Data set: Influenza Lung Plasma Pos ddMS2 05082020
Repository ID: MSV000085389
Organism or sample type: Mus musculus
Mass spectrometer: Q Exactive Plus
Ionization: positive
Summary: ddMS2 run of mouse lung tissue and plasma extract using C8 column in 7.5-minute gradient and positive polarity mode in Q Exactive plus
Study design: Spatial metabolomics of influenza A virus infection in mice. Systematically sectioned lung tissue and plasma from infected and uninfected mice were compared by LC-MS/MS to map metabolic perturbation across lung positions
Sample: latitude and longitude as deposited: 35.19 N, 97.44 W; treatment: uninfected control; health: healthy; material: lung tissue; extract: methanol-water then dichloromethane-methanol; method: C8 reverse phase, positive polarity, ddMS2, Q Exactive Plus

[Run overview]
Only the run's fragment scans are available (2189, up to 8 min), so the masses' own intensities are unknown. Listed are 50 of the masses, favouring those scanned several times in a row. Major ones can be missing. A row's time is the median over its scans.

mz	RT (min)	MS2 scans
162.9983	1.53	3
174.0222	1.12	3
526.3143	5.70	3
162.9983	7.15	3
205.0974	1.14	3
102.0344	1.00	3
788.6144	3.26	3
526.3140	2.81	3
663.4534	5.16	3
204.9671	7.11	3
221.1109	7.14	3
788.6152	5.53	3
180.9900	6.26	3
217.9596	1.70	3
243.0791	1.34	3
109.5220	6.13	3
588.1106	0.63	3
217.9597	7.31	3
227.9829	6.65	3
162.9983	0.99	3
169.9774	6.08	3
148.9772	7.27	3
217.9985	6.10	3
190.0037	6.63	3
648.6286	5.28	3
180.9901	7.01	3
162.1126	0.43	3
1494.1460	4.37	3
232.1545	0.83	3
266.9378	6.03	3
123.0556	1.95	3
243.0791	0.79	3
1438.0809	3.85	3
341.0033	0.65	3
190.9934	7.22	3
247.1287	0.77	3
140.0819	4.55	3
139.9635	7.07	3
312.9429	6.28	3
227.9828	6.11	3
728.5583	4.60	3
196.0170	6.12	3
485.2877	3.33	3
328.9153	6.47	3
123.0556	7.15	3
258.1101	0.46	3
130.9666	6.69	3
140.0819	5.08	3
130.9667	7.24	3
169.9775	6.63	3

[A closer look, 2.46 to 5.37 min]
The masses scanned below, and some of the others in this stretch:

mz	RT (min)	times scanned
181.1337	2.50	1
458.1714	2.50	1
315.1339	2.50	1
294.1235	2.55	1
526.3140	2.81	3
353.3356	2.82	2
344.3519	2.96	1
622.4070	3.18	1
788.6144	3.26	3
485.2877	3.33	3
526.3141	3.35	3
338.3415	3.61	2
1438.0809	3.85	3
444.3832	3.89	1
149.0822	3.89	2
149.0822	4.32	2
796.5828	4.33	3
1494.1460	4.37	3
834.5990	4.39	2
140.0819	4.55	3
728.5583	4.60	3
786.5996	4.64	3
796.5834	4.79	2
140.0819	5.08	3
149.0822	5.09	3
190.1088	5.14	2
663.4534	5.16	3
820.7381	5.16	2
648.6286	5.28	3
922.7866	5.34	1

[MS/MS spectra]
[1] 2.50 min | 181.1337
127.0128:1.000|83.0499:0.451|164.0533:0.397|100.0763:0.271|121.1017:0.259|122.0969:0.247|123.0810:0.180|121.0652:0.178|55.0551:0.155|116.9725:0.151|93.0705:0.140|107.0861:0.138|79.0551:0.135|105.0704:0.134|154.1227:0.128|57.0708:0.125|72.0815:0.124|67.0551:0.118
Likely formula C10H16N2O ([M+H]+, ion C10H17N2O+). Estimated probability 0.89.
Fragment ions:
  55.0551 = C4H7+
  57.0708 = C4H9+
  67.0551 = C5H7+
  72.0815 = C4H10N+
  79.0551 = C6H7+
  83.0499 = C5H7O+ (C5H10N2 lost)
  93.0705 = C7H9+ (C3H8N2O lost)
  100.0763 = C5H10NO+ (C5H7N lost)
  105.0704 = C8H9+ (C2H8N2O lost)
  107.0861 = C8H11+ (C2H6N2O lost)
  121.0652 = C8H9O+ (C2H8N2 lost)
  121.1017 = C9H13+ (CH4N2O lost)
  122.0969 = C8H12N+ (C2H5NO lost)
  123.0810 = C8H11O+ (C2H6N2 lost)
  154.1227 = C9H16NO+ (HCN lost)

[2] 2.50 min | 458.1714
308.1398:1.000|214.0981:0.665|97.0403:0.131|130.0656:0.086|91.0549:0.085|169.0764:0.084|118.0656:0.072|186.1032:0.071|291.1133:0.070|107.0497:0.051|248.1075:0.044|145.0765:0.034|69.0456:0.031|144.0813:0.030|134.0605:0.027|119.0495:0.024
Tentative composition C26H24N3O5+.

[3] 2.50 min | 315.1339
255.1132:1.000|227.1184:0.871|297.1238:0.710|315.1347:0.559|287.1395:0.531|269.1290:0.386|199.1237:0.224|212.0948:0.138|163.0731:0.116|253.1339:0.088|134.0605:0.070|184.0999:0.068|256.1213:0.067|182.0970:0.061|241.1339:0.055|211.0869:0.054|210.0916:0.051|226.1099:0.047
Composition C17H19N2O4+; not identified further.

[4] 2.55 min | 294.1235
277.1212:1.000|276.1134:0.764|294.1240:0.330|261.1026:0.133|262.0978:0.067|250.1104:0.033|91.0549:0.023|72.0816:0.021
Likely formula C17H15N3O2 ([M+H]+, ion C17H16N3O2+).

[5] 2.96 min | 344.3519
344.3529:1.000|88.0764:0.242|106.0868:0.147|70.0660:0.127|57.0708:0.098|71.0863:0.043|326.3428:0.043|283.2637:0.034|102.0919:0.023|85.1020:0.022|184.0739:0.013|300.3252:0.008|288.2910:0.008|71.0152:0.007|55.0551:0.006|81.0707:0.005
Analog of 2,2'-(Tetradecylimino)diethanol (CCCCCCCCCCCCCCN(CCO)CCO); mass difference +42.0470, +C3H6. 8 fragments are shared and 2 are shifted. That gives C21H45NO2 ([M+H]+). Suggests C3H6 more (longer chain). The link is tentative.
Fragment ions:
  55.0551 = C4H7+
  57.0708 = C4H9+
  70.0660 = C4H8N+
  71.0863 = C5H11+
  85.1020 = C6H13+
  88.0764 = C4H10NO+
  102.0919 = C5H12NO+
  106.0868 = C4H12NO2+
  326.3428 = C21H44NO+ (H2O lost)
  344.3529 = C21H46NO2+ precursor

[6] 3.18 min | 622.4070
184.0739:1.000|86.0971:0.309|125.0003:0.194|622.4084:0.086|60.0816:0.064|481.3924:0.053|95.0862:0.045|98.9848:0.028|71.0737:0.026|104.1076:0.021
Composition C31H61NO9P+; not identified further. Estimated probability 1.00. Class: Glycerophospholipids.
Fragment ions:
  60.0816 = C3H10N+
  86.0971 = C5H12N+
  95.0862 = C7H11+
  125.0003 = C2H6O4P+
  184.0739 = C5H15NO4P+
  481.3924 = C29H53O5+
  622.4084 = C31H61NO9P+ precursor

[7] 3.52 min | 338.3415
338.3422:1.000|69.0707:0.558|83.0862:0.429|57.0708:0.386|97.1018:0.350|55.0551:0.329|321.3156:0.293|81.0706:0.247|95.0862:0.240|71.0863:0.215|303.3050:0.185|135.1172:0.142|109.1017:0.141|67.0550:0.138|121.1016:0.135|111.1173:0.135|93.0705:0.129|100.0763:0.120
Composition C22H44NO+; not identified further. Estimated probability 1.00. Class: Fatty Acyls.
Fragment ions:
  55.0551 = C4H7+
  57.0708 = C4H9+
  67.0550 = C5H7+
  69.0707 = C5H9+
  71.0863 = C5H11+
  81.0706 = C6H9+
  83.0862 = C6H11+
  93.0705 = C7H9+
  95.0862 = C7H11+
  97.1018 = C7H13+
  100.0763 = C5H10NO+
  109.1017 = C8H13+
  111.1173 = C8H15+
  121.1016 = C9H13+
  135.1172 = C10H15+
  338.3422 = C22H44NO+ precursor

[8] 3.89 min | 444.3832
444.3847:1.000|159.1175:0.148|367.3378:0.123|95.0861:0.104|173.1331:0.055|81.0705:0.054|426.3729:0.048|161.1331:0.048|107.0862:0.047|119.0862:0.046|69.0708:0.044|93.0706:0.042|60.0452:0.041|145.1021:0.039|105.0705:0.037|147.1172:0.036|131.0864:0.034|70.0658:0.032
Likely formula C29H49NO2 ([M+H]+, ion C29H50NO2+). Estimated probability 0.75. Class: Steroids and steroid derivatives.
Fragment ions:
  60.0452 = C2H6NO+
  69.0708 = C5H9+
  70.0658 = C4H8N+
  81.0705 = C6H9+
  93.0706 = C7H9+
  95.0861 = C7H11+
  105.0705 = C8H9+
  107.0862 = C8H11+
  119.0862 = C9H11+
  131.0864 = C10H11+
  145.1021 = C11H13+
  147.1172 = C11H15+
  159.1175 = C12H15+
  161.1331 = C12H17+
  173.1331 = C13H17+
  367.3378 = C27H43+ (C2H7NO2 lost)
  444.3847 = C29H50NO2+ precursor
Chance of each structure for C29H49NO2 [M+H]+:
  CC(=O)NC1CCC2(C)C(C1)C(=O)CC1C2CCC2(C)C(C(C)CCCC(C)C)CCC12 (in silico), p=5%
  CC(=O)NC1CCC2(C)C3CCC4(C)C(C(C)CCCC(C)C)CCC4C3CC3OC32C1 (in silico), p=4%
  CC(=O)NC1CCC2(C)C(CCC3C2CCC2(C)C3CC(=O)C2C(C)CCCC(C)C)C1, p=3%
  something else, p=88%

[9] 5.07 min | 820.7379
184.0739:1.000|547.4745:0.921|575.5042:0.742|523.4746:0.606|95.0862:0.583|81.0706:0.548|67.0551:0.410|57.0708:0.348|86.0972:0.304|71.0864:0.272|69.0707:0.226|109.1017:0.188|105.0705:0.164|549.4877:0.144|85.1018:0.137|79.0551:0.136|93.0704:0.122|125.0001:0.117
Formula only (level 4): ion C51H98NO6+; adduct uncertain.
Fragment ions:
  57.0708 = C4H9+
  67.0551 = C5H7+
  69.0707 = C5H9+
  71.0864 = C5H11+
  79.0551 = C6H7+
  81.0706 = C6H9+
  85.1018 = C6H13+
  86.0972 = C5H12N+
  93.0704 = C7H9+
  95.0862 = C7H11+
  105.0705 = C8H9+
  109.1017 = C8H13+
  523.4746 = C33H63O4+
  547.4745 = C35H63O4+

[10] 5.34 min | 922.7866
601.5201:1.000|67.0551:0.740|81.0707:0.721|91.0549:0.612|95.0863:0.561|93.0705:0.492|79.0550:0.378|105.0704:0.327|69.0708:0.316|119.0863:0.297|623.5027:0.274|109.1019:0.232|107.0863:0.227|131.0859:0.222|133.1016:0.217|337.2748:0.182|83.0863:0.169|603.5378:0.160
Lipid: TG 56:7 (C59H100O6, [M+NH4]+).
Fragment ions:
  67.0551 = C5H7+
  69.0708 = C5H9+
  79.0550 = C6H7+
  81.0707 = C6H9+
  83.0863 = C6H11+
  91.0549 = C7H7+
  93.0705 = C7H9+
  95.0863 = C7H11+
  105.0704 = C8H9+
  107.0863 = C8H11+
  109.1019 = C8H13+
  119.0863 = C9H11+
  131.0859 = C10H11+
  133.1016 = C10H13+
  337.2748 = C21H37O3+
  601.5201 = C39H69O4+
  603.5378 = C39H71O4+

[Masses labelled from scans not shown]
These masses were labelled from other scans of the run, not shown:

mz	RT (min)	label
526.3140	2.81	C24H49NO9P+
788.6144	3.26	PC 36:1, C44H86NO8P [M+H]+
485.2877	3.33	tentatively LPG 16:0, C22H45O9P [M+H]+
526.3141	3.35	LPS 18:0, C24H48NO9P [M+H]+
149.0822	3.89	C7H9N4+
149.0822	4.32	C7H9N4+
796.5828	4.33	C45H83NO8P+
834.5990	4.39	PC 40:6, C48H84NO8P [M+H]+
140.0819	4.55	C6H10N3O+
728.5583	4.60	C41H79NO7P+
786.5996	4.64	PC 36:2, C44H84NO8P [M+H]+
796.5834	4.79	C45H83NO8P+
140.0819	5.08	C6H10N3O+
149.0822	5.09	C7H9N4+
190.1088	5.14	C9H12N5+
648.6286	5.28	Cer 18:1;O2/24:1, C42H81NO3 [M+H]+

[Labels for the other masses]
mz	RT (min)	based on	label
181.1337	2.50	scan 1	probably C10H16N2O [M+H]+
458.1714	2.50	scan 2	tentatively C26H24N3O5+
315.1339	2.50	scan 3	probably C17H19N2O4+
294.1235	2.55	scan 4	probably C17H15N3O2 [M+H]+
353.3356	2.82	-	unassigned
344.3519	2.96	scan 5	probably C21H45NO2 [M+H]+
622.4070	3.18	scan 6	C31H61NO9P+
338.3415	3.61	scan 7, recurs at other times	C22H44NO+ (perhaps background, or a peak's tail)
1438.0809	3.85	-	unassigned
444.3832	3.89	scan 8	probably C29H49NO2 [M+H]+
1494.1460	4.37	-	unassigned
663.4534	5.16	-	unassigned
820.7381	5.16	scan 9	C51H98NO6+
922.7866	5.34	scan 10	TG 56:7, C59H100O6 [M+NH4]+